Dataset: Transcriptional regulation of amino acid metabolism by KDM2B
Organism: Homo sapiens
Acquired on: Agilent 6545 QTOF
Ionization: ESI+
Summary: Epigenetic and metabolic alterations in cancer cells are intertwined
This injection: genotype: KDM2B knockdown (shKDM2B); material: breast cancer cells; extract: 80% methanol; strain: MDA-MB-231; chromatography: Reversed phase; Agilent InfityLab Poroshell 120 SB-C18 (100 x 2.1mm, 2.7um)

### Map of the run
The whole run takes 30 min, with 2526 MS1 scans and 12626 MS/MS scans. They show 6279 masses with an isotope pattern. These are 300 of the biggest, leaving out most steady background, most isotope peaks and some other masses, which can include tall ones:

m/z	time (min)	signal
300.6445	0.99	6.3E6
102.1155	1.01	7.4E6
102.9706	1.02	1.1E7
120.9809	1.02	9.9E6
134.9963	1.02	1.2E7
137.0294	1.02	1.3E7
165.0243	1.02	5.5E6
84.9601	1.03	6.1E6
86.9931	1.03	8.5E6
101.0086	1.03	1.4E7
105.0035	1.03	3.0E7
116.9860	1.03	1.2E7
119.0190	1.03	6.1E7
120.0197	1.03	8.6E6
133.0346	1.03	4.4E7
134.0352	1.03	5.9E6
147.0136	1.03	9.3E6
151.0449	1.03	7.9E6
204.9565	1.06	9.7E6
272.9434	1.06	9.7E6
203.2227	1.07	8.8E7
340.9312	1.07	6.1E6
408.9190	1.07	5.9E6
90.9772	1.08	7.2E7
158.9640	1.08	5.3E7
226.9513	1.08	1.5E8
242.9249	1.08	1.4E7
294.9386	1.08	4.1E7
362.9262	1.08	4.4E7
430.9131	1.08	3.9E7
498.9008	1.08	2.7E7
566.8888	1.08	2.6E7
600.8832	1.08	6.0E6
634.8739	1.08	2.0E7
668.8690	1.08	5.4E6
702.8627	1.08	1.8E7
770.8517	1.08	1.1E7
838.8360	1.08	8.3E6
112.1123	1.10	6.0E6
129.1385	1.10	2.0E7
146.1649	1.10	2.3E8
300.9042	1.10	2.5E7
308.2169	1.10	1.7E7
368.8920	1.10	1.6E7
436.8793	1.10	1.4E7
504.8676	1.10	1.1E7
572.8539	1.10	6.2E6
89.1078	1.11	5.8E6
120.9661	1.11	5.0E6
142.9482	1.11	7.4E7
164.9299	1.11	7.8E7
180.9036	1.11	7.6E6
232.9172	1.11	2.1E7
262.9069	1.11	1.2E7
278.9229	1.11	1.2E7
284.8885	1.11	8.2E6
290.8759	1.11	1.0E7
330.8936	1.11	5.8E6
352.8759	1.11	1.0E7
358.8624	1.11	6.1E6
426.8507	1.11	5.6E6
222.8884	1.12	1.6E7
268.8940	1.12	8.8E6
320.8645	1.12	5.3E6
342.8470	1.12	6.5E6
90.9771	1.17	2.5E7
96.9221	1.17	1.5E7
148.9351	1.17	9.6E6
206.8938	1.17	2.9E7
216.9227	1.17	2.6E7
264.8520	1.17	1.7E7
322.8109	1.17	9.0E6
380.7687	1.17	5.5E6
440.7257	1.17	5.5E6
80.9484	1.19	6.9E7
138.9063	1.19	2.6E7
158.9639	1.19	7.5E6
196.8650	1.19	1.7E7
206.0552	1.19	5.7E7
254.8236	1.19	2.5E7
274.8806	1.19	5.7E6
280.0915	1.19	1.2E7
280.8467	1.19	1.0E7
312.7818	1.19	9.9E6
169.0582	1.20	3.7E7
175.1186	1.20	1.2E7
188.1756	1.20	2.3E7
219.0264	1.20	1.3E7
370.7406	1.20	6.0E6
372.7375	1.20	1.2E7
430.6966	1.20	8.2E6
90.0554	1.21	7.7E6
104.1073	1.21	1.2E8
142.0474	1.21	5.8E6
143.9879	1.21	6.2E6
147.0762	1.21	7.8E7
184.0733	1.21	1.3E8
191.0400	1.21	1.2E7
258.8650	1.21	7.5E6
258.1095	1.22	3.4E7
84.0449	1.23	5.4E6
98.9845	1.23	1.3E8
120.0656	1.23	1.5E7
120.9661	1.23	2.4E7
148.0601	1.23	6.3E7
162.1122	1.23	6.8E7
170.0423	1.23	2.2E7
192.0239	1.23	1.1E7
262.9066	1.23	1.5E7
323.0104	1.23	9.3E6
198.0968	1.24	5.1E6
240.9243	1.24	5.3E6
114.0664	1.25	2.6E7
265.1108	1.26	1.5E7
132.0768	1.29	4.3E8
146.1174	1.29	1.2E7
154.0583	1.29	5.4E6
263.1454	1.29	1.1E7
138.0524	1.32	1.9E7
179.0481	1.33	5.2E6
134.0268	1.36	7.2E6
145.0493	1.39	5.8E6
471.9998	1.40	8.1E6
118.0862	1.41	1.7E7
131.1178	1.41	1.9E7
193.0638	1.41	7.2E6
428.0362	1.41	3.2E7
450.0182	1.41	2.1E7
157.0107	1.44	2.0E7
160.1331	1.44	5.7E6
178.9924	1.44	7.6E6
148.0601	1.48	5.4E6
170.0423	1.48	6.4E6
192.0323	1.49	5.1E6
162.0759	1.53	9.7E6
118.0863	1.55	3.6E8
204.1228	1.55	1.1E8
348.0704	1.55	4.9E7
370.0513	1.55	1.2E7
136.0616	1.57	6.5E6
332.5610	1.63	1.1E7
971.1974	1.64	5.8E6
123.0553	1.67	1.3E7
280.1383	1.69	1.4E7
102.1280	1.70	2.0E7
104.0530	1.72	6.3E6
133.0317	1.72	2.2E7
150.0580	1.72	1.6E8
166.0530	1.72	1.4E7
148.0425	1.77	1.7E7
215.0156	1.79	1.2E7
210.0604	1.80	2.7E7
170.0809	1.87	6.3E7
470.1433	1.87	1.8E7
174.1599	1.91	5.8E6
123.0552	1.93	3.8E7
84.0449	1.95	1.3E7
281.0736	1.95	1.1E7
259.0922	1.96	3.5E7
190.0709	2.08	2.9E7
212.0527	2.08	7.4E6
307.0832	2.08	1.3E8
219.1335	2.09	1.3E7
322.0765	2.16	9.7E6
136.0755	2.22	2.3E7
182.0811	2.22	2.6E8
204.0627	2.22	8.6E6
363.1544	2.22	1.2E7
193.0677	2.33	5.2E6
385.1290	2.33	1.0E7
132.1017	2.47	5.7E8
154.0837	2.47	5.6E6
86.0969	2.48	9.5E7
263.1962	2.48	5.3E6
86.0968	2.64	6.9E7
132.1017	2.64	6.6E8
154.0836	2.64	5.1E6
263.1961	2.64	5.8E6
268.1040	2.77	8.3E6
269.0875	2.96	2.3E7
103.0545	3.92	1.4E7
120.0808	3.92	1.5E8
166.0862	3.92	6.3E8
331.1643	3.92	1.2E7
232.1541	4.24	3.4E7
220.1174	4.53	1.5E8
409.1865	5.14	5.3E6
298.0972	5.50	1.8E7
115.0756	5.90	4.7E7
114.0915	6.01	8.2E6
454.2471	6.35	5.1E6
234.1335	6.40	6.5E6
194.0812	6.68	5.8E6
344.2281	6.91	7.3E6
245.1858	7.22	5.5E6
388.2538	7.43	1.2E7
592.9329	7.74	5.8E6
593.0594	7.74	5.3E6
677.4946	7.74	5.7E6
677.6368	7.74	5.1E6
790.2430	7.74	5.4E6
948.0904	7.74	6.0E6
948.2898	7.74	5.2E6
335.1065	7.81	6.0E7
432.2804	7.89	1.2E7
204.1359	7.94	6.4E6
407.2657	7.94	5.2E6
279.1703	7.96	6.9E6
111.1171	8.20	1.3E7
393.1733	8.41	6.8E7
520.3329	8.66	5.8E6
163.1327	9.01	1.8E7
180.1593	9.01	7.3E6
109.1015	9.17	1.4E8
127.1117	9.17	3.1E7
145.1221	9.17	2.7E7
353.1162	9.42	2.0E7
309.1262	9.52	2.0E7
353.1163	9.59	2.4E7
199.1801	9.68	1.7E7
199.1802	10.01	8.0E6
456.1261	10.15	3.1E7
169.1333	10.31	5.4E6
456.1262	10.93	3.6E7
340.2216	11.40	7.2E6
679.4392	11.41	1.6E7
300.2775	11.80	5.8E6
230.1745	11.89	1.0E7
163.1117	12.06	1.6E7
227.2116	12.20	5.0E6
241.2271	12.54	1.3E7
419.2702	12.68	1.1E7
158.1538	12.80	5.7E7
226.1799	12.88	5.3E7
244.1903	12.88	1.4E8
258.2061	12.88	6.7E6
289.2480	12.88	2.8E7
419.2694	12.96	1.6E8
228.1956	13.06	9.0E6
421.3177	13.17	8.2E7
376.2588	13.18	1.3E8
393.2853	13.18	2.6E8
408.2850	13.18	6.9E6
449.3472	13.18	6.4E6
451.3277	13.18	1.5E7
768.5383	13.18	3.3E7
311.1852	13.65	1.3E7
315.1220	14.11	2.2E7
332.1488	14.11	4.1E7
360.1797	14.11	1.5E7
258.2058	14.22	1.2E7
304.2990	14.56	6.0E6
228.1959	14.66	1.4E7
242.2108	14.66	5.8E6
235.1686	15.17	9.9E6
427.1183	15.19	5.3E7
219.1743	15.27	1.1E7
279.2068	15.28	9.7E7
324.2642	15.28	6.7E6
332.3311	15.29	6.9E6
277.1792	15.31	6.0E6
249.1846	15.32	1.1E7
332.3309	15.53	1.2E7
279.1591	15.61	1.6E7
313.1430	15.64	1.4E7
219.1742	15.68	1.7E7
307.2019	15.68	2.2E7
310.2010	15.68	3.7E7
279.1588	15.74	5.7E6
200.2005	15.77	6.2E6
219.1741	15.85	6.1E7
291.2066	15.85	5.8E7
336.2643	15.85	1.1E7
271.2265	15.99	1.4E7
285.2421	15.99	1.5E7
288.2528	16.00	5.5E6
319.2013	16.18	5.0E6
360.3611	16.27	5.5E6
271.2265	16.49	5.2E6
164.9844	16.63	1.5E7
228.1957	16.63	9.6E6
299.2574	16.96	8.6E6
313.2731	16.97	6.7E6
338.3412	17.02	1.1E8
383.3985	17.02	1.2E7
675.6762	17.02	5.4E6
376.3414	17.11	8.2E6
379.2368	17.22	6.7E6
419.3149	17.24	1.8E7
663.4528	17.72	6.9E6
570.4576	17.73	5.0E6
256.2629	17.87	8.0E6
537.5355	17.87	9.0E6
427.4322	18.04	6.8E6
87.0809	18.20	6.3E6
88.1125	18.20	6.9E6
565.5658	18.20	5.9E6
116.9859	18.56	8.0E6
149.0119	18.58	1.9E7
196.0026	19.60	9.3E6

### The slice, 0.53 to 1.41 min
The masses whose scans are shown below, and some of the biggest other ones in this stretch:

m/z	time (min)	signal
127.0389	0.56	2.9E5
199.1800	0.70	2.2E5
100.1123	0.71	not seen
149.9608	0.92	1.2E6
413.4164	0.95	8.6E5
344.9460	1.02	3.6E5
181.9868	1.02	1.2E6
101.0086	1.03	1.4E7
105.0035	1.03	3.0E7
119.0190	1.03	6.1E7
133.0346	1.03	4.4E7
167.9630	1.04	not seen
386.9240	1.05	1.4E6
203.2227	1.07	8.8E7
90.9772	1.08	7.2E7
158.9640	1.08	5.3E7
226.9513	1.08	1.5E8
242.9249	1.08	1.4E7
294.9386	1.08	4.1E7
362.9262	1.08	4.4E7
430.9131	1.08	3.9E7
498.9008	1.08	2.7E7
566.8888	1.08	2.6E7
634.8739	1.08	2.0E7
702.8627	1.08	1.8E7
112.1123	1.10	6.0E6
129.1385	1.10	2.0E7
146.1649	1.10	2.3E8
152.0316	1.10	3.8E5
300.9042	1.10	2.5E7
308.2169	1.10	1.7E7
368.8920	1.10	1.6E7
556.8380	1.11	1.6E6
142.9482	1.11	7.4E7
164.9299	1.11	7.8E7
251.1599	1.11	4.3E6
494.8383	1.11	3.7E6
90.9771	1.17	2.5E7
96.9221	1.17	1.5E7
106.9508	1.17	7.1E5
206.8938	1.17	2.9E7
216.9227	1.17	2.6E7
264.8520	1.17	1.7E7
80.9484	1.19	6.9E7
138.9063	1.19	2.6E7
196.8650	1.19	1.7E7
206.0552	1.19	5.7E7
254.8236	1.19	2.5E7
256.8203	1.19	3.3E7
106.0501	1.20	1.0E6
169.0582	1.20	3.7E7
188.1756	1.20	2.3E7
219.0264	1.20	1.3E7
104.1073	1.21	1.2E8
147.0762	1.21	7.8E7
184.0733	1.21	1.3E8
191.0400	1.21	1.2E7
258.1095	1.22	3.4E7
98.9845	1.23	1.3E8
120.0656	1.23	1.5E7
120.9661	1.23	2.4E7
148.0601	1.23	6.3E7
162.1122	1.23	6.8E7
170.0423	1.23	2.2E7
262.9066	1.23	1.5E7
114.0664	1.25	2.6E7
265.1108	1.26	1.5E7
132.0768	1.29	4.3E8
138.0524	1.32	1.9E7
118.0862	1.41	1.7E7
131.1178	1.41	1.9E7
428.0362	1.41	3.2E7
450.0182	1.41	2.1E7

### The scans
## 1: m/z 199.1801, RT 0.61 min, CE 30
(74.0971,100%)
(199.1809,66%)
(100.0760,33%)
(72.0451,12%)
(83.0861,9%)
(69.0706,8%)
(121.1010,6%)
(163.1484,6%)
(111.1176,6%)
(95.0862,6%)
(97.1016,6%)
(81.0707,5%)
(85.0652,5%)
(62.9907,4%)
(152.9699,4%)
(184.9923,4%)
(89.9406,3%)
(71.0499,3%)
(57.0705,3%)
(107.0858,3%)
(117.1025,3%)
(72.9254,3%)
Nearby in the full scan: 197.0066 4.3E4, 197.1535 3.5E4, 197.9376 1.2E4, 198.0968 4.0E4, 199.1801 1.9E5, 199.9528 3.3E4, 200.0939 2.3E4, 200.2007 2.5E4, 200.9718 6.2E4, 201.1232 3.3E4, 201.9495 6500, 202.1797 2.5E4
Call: Likely formula C11H22N2O ([M+H]+, ion C11H23N2O+).
Candidates for C11H22N2O [M+H]+, with the chance of each:
  3-cyclohexyl-1,1-diethylurea, CCN(CC)C(=O)NC1CCCCC1 (17%)
  none of these (83%)
Peaks:
  m/z 199.1809 C11H23N2O+ precursor
  m/z 121.1010 C9H13+
  m/z 111.1176 C8H15+ (C3H8N2O lost)
  m/z 100.0760 C5H10NO+ (C6H13N lost)
  m/z 97.1016 C7H13+ (C4H10N2O lost)
  m/z 95.0862 C7H11+ (C4H12N2O lost)
  m/z 85.0652 C5H9O+ (C6H14N2 lost)
  m/z 83.0861 C6H11+ (C5H12N2O lost)
  m/z 81.0707 C6H9+ (C5H14N2O lost)
  m/z 74.0971 C4H12N+ (C7H11NO lost)
  m/z 72.0451 C3H6NO+ (C8H17N lost)
  m/z 69.0706 C5H9+ (C6H14N2O lost)

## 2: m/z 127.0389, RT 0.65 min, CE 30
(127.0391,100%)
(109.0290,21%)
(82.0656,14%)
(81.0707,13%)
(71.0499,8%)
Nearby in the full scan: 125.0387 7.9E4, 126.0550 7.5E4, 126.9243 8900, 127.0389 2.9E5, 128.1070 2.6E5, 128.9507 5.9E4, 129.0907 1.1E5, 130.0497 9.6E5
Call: Ion formula C6H7O3+; adduct and structure open.
Peaks:
  m/z 127.0391 C6H7O3+ precursor
  m/z 109.0290 C6H5O2+ (H2O lost)
  m/z 71.0499 C4H7O+ (C2O2 lost)

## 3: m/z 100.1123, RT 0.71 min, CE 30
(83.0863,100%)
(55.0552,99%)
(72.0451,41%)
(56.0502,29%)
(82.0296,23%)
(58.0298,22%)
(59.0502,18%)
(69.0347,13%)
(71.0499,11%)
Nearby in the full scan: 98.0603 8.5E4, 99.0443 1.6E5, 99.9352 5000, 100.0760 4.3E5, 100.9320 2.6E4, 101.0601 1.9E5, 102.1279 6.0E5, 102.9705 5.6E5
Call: Likely formula C6H13N ([M+H]+, ion C6H14N+).
Candidates for C6H13N [M+H]+, with the chance of each:
  Cyclohexylamine, NC1CCCCC1 (27%)
  none of these (73%)
Peaks:
  m/z 83.0863 C6H11+ (NH3 lost)
  m/z 56.0502 C3H6N+ (C3H8 lost)
  m/z 55.0552 C4H7+ (C2H7N lost)

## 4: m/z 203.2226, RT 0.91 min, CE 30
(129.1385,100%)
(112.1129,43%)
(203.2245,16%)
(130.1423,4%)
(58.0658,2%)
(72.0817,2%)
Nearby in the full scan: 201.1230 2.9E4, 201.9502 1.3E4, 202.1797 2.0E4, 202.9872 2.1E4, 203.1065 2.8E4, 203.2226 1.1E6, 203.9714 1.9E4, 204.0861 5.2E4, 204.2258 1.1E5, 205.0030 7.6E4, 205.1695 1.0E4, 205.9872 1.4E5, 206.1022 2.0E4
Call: [M+H]+ of C10H26N4: Spermine, NCCCNCCCCNCCCN. Class: Organonitrogen compounds.
Candidates for C10H26N4 [M+H]+, with the chance of each:
  Spermine, NCCCNCCCCNCCCN (91%)
  none of these (9%)
Peaks:
  m/z 203.2245 C10H27N4+ precursor
  m/z 129.1385 C7H17N2+ from *CCCCNCCCN

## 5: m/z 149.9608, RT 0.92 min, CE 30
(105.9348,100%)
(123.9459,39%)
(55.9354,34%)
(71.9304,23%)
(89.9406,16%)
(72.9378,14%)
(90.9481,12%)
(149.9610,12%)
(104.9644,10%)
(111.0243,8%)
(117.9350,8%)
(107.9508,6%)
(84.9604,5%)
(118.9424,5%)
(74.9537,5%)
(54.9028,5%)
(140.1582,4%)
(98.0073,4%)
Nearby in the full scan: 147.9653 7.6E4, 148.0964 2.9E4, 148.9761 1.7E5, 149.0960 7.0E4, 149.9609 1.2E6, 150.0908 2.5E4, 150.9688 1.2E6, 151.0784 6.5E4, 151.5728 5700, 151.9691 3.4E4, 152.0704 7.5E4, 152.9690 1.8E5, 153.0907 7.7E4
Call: Reads as inorganic or metal-containing ion.

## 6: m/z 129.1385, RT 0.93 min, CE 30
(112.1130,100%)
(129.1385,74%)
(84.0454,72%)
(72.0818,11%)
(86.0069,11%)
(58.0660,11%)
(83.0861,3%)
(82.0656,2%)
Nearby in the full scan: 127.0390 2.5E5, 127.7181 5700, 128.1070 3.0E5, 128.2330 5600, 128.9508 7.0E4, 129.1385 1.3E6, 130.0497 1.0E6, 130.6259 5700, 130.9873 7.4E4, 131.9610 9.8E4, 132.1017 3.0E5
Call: Appears at about the same time as scan 4, which has this ion among its fragments, so it may be a piece formed before the scan. Without that clue: Likely formula C7H16N2 ([M+H]+, ion C7H17N2+). A better scan would help confirm this.
Candidates for C7H16N2 [M+H]+, with the chance of each:
  3-pyrrolidin-1-ylpropan-1-amine, NCCCN1CCCC1 (21%)
  none of these (79%)
Peaks:
  m/z 129.1385 C7H17N2+ precursor
  m/z 112.1130 C7H14N+ (NH3 lost)
  m/z 72.0818 C4H10N+ (C3H7N lost)
  m/z 58.0660 C3H8N+ (C4H9N lost)

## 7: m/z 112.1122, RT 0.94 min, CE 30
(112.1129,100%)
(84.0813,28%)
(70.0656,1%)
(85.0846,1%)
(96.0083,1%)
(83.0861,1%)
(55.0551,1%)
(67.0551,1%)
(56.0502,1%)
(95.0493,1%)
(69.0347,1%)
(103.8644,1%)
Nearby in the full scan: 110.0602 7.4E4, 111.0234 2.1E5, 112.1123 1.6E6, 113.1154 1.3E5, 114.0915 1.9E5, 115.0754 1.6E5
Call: Ion formula C7H14N+; adduct and structure open. Possibly formed in the source.
Peaks:
  m/z 112.1129 C7H14N+ precursor
  m/z 84.0813 C5H10N+ (C2H4 lost)
  m/z 70.0656 C4H8N+ (C3H6 lost)

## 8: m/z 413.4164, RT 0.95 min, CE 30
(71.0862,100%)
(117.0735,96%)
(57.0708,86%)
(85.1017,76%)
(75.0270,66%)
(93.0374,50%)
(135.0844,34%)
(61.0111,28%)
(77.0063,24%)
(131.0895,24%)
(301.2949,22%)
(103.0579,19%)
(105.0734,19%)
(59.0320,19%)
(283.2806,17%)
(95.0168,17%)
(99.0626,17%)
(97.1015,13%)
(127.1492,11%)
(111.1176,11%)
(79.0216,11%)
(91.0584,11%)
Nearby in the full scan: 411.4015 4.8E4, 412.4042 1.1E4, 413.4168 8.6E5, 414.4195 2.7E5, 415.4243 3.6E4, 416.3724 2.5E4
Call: By mass alone: 127.1492 C9H19+, 111.1176 C8H15+, 97.1015 C7H13+, 85.1017 C6H13+, 71.0862 C5H11+.

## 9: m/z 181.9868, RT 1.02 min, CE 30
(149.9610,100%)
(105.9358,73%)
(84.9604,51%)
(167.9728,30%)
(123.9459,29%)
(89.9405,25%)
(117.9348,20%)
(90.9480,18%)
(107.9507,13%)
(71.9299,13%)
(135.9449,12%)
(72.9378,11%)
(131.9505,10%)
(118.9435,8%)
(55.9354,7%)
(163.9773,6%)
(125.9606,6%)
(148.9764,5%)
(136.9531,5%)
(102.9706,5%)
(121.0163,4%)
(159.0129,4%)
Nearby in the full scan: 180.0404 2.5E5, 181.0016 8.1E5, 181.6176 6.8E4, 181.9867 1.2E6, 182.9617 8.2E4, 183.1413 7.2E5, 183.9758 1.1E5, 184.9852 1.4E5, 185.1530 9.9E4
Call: Reads as inorganic or metal-containing ion.

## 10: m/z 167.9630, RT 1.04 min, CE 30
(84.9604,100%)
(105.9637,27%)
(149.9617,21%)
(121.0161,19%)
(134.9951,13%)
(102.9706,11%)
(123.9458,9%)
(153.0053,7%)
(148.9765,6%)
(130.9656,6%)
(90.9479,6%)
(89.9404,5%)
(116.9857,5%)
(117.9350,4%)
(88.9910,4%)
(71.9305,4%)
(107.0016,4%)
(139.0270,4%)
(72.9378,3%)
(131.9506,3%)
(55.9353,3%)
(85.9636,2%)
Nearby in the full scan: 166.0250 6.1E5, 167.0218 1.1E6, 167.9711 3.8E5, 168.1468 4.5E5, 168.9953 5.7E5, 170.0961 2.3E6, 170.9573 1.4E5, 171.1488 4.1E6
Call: Reads as inorganic or metal-containing ion.

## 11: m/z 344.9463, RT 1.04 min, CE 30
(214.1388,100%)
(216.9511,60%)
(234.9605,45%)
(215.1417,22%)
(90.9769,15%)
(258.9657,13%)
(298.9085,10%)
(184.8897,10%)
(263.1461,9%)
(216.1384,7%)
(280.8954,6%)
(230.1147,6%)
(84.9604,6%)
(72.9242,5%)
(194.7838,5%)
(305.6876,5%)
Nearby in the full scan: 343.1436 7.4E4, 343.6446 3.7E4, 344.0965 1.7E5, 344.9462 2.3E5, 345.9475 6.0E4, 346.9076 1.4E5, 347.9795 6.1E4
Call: Reads as inorganic or metal-containing ion.

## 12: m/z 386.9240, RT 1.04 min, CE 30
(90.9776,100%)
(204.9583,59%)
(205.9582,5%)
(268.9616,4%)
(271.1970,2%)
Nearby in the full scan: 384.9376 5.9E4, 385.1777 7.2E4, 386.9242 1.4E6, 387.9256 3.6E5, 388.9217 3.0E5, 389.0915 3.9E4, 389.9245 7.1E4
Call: Reads as inorganic or metal-containing ion.

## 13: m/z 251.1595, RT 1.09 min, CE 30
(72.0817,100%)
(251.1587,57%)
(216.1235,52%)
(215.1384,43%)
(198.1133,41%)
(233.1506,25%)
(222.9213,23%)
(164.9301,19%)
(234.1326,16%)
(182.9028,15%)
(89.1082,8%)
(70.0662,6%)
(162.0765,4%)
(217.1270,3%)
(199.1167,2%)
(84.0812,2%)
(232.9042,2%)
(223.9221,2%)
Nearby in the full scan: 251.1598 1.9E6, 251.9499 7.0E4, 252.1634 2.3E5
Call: Neutral losses: H2O to 233.1506, H2O + NH3 to 216.1235. By mass alone: 89.1082 C4H13N2+.

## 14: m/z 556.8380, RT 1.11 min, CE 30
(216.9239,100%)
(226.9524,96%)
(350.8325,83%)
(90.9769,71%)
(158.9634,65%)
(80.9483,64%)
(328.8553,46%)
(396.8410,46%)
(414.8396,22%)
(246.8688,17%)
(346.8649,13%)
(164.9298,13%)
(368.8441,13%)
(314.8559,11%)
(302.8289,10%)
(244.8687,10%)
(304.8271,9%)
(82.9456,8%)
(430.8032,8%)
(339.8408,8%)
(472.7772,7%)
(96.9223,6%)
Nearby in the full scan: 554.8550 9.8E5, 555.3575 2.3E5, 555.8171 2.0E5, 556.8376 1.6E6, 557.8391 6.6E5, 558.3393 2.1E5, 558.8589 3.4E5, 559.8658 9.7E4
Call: Reads as inorganic or metal-containing ion.

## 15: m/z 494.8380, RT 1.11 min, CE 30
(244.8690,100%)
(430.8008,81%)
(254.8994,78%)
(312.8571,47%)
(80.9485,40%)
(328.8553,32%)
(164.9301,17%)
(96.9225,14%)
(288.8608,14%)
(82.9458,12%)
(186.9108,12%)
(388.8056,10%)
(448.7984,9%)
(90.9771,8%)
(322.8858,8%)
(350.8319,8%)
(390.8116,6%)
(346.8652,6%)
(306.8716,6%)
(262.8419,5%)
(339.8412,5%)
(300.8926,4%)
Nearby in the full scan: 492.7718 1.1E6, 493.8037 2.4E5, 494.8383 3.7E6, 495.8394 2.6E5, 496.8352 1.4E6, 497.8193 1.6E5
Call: Reads as inorganic or metal-containing ion.

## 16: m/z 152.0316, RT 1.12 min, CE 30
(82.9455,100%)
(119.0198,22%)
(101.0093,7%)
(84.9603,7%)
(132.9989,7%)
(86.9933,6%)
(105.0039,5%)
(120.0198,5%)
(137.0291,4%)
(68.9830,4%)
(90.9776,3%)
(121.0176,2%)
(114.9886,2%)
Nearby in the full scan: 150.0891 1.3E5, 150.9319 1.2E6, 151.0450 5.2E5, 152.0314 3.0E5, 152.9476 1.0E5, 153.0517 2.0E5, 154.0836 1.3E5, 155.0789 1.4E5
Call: Ion formula C5H7NNaO3+; adduct and structure open. Another ion of the same compound would help confirm this. Much of the strong signal is not assigned to this ion.

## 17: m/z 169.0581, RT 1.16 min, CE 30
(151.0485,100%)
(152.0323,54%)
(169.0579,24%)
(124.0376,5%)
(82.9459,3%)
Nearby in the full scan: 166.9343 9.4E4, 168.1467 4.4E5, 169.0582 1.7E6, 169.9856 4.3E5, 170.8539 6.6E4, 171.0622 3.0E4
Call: [M+Na]+ of C5H10N2O3: Glutamine, NC(=O)CCC(N)C(=O)O.
Candidates for C5H10N2O3 [M+Na]+, with the chance of each:
  Glutamine, NC(=O)CCC(N)C(=O)O (94%)
  none of these (6%)
Peaks:
  m/z 169.0579 C5H10N2NaO3+ precursor
  m/z 152.0323 C5H7NNaO3+ (NH3 lost)
  m/z 151.0485 C5H8N2NaO2+ (H2O lost)
  m/z 124.0376 C4H7NNaO2+ (CH3NO lost)

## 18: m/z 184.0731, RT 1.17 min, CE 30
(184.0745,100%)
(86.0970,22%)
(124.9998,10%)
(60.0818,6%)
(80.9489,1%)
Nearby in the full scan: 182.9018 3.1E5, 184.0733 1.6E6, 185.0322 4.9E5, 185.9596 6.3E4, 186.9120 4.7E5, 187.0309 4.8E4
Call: Ion formula C5H15NO4P+; adduct and structure open. Possibly formed in the source.
Peaks:
  m/z 184.0745 C5H15NO4P+ precursor
  m/z 124.9998 C2H6O4P+ (C3H9N lost)
  m/z 86.0970 C5H12N+ (H3PO4 lost)
  m/z 60.0818 C3H10N+ (C2H5O4P lost)

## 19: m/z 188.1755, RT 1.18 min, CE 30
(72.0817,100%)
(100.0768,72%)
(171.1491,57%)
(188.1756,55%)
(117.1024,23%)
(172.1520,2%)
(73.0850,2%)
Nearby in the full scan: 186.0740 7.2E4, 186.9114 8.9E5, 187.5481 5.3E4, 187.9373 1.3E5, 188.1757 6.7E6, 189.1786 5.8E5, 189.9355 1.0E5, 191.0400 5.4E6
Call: Tentatively N1-Acetylspermidine, CC(=O)NCCCNCCCCN (C9H21N3O, [M+H]+). Class: Carboximidic acids and derivatives.
Candidates for C9H21N3O [M+H]+, with the chance of each:
  N1-Acetylspermidine, CC(=O)NCCCNCCCCN (52%)
  N8-Acetylspermidine, CC(=O)NCCCCNCCCN (6%)
  none of these (42%)
Peaks:
  m/z 188.1756 C9H22N3O+ precursor
  m/z 171.1491 C9H19N2O+ (NH3 lost)
  m/z 117.1024 C5H13N2O+ (C4H9N lost)
  m/z 100.0768 C5H10NO+ (C4H12N2 lost)
  m/z 72.0817 C4H10N+ (C5H12N2O lost)

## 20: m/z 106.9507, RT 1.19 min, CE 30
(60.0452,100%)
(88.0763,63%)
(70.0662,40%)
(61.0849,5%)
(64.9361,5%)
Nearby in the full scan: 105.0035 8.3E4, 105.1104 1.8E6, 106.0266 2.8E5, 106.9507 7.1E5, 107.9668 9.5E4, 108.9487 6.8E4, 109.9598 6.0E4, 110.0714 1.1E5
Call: No confident match or formula.

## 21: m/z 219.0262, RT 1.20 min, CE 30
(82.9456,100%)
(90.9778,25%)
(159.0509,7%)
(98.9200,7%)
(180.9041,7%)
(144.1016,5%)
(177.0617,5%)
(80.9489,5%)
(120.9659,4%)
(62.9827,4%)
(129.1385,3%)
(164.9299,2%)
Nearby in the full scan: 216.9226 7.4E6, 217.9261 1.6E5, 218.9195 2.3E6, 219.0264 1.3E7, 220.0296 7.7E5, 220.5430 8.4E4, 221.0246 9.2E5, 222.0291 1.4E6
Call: Reads as inorganic or metal-containing ion. A better scan would help confirm this.

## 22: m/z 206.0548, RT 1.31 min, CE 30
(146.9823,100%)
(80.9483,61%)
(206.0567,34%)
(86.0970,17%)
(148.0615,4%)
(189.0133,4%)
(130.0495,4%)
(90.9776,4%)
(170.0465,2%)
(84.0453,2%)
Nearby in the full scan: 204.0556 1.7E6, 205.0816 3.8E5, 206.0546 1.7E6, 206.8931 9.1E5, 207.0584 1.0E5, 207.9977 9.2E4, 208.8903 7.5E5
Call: [M+Na]+ of C5H14NO4P, probably Phosphocholine, C[N+](C)(C)CCOP(=O)([O-])O. Class: Organic phosphoric acids and derivatives.
Candidates for C5H14NO4P [M+Na]+, with the chance of each:
  Phosphocholine, C[N+](C)(C)CCOP(=O)([O-])O (73%)
  none of these (27%)
Peaks:
  m/z 206.0567 C5H14NNaO4P+ precursor
  m/z 146.9823 C2H5NaO4P+ (C3H9N lost)
  m/z 86.0970 C5H12N+ (H2NaO4P lost)

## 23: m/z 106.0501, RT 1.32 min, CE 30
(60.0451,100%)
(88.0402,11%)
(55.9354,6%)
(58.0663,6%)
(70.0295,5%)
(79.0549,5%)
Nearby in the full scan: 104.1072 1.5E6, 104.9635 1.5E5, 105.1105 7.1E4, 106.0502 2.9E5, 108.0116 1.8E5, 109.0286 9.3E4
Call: [M+H]+ of C3H7NO3: SERINE, NC(CO)C(=O)O. Class: Carboxylic acids and derivatives.
Candidates for C3H7NO3 [M+H]+, with the chance of each:
  SERINE, NC(CO)C(=O)O (92%)
  none of these (8%)
Peaks:
  m/z 88.0402 C3H6NO2+ (H2O lost)
  m/z 70.0295 C3H4NO+ (2 H2O lost)
  m/z 60.0451 C2H6NO+ (CH2O2 lost)

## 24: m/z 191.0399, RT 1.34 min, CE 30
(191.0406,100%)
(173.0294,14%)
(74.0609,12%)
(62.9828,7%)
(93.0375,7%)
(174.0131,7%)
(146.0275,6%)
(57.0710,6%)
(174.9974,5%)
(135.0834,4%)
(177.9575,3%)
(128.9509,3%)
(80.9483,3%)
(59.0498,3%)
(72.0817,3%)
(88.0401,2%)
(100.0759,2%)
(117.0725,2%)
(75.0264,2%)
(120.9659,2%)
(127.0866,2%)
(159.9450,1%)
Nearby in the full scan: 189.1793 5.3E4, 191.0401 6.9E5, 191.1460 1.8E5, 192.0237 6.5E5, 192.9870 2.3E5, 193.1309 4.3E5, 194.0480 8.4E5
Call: Comes out with scan 17, and the two masses fit one molecule, C5H10N2O3, as [M+Na]+ there and [M+2Na-H]+ here. Going by this scan only: Neutral losses: H2O to 173.0294. By mass alone: 59.0498 C3H7O+.

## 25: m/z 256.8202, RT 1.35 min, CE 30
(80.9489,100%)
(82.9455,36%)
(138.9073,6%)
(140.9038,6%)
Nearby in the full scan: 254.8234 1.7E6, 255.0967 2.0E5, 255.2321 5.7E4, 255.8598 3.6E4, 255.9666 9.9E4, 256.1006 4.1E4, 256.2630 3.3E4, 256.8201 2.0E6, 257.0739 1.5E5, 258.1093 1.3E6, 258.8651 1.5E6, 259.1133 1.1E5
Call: Reads as inorganic or metal-containing ion.

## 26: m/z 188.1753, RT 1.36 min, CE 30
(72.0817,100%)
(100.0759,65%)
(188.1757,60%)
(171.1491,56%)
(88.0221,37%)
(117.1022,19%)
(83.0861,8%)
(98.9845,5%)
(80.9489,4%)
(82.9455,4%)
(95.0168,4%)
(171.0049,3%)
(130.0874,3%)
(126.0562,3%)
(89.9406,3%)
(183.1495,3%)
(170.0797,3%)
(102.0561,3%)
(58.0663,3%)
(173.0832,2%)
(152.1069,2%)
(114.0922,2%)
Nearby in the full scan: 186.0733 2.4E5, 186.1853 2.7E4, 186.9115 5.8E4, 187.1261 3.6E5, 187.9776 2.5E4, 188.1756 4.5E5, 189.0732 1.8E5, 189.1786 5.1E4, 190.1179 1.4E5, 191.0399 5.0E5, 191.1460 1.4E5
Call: Tentatively N1-Acetylspermidine, CC(=O)NCCCNCCCCN (C9H21N3O, [M+H]+).
Candidates for C9H21N3O [M+H]+, with the chance of each:
  N1-Acetylspermidine, CC(=O)NCCCNCCCCN (68%)
  none of these (32%)
Peaks:
  m/z 188.1757 C9H22N3O+ precursor
  m/z 171.1491 C9H19N2O+ (NH3 lost)
  m/z 117.1022 C5H13N2O+ (C4H9N lost)
  m/z 100.0759 C5H10NO+ (C4H12N2 lost)
  m/z 83.0861 C6H11+ (C3H11N3O lost)
  m/z 72.0817 C4H10N+ (C5H12N2O lost)

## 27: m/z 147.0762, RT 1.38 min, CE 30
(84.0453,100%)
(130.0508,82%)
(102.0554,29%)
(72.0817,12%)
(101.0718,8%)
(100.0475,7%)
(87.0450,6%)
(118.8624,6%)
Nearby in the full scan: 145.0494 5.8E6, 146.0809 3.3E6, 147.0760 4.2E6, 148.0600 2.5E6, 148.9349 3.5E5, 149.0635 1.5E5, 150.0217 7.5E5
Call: This mass peaks at the same time as that of scan 17, and the two masses fit one molecule, C5H10N2O3, as [M+Na]+ there and [M+H]+ here. [M+H]+ of C5H10N2O3: Glutamine, NC(=O)CCC(N)C(=O)O. Class: Carboxylic acids and derivatives.
Candidates for C5H10N2O3 [M+H]+, with the chance of each:
  Glutamine, NC(=O)CCC(N)C(=O)O (91%)
  none of these (9%)
Peaks:
  m/z 130.0508 C5H8NO3+ (NH3 lost)
  m/z 102.0554 C4H8NO2+ (CH3NO lost)
  m/z 101.0718 C4H9N2O+ (CH2O2 lost)
  m/z 87.0450 C4H7O2+ (CH4N2O lost)
  m/z 84.0453 C4H6NO+ (CH5NO2 lost)
  m/z 72.0817 C4H10N+ (CHNO3 lost)

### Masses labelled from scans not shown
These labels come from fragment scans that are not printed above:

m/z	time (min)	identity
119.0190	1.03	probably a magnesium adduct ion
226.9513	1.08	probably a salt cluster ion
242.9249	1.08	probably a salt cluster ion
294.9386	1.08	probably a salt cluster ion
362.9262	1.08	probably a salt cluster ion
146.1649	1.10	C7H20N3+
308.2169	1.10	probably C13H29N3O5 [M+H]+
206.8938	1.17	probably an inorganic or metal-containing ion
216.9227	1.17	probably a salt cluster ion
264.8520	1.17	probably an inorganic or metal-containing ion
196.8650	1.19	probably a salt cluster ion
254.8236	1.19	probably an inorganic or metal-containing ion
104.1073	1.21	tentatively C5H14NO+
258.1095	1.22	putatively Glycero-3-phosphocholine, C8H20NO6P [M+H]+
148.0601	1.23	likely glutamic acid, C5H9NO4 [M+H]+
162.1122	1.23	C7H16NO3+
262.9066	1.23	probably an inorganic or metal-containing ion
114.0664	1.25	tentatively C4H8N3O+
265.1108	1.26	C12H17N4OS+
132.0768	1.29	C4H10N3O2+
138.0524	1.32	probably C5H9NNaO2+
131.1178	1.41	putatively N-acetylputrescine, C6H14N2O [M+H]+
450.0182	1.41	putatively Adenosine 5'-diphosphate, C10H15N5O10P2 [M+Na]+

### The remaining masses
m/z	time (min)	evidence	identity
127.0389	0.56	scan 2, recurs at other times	C6H7O3+ (perhaps background, or a peak's tail)
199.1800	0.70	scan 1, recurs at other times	probably C11H22N2O [M+H]+ (perhaps background, or a peak's tail)
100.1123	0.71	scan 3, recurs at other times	probably C6H13N [M+H]+ (not in the survey scan, so doubtful) (perhaps background, or a peak's tail)
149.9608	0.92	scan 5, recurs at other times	probably an inorganic or metal-containing ion (perhaps background, or a peak's tail)
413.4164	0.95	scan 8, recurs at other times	unlabelled (perhaps background, or a peak's tail)
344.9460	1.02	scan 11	probably an inorganic or metal-containing ion
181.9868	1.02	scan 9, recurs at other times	probably an inorganic or metal-containing ion (perhaps background, or a peak's tail)
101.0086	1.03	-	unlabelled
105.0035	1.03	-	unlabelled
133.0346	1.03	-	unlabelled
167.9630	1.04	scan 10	probably an inorganic or metal-containing ion (not in the survey scan, so doubtful)
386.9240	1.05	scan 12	probably an inorganic or metal-containing ion
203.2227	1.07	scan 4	Spermine, C10H26N4 [M+H]+
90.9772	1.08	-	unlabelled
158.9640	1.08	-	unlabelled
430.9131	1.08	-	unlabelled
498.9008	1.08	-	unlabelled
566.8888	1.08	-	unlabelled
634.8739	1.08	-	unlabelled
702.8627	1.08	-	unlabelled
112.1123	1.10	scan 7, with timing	probably [M+H-NH3]+ of the molecule that gives 146.1649 (C7H16N2)
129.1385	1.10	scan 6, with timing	C7H17N2+, probably an in-source fragment of the molecule that gives 203.2227 (Spermine)
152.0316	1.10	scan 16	probably C5H7NNaO3+ (the spectrum may be mixed)
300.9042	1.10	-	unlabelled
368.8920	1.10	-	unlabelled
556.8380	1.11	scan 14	probably an inorganic or metal-containing ion
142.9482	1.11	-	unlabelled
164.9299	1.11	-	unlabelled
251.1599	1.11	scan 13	unlabelled
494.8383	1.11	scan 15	probably an inorganic or metal-containing ion
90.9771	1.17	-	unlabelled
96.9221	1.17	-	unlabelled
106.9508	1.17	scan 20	unlabelled
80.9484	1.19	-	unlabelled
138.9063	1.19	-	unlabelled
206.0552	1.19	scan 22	likely Phosphocholine, C5H14NO4P [M+Na]+
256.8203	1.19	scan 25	probably an inorganic or metal-containing ion
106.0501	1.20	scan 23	SERINE, C3H7NO3 [M+H]+
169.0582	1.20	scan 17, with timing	probably [M+Na]+ of the molecule that gives 147.0762 (Glutamine)
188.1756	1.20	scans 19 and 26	tentatively N1-Acetylspermidine, C9H21N3O [M+H]+
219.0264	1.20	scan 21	probably an inorganic or metal-containing ion
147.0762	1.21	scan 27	Glutamine, C5H10N2O3 [M+H]+
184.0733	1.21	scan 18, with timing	probably [M+H]+ of the molecule that gives 206.0552 (likely Phosphocholine)
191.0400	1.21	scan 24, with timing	probably [M+2Na-H]+ of the molecule that gives 147.0762 (Glutamine)
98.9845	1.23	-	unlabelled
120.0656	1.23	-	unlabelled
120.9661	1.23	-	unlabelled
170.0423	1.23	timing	probably [M+Na]+ of the molecule that gives 148.0601 (likely glutamic acid)
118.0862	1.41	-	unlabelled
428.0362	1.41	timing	probably [M+H]+ of the molecule that gives 450.0182 (putatively Adenosine 5'-diphosphate)

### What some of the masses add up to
- At 1.07 min, 2 masses probably come from one molecule, Spermine (C10H26N4): 203.2227 [M+H]+ and 129.1385 fragment.
- At 1.10 min, 2 masses probably come from one molecule, C7H16N2: 146.1649 [M+NH4]+ and 112.1123 [M+H-NH3]+.
- At 1.19 min, 2 masses probably come from one molecule, likely Phosphocholine (C5H14NO4P): 206.0552 [M+Na]+ and 184.0733 [M+H]+.
- At 1.21 min, 3 masses probably come from one molecule, Glutamine (C5H10N2O3): 147.0762 [M+H]+, 169.0582 [M+Na]+ and 191.0400 [M+2Na-H]+.
- At 1.23 min, 2 masses probably come from one molecule, likely glutamic acid (C5H9NO4): 148.0601 [M+H]+ and 170.0423 [M+Na]+.
- At 1.41 min, 2 masses probably come from one molecule, putatively Adenosine 5'-diphosphate (C10H15N5O10P2): 450.0182 [M+Na]+ and 428.0362 [M+H]+.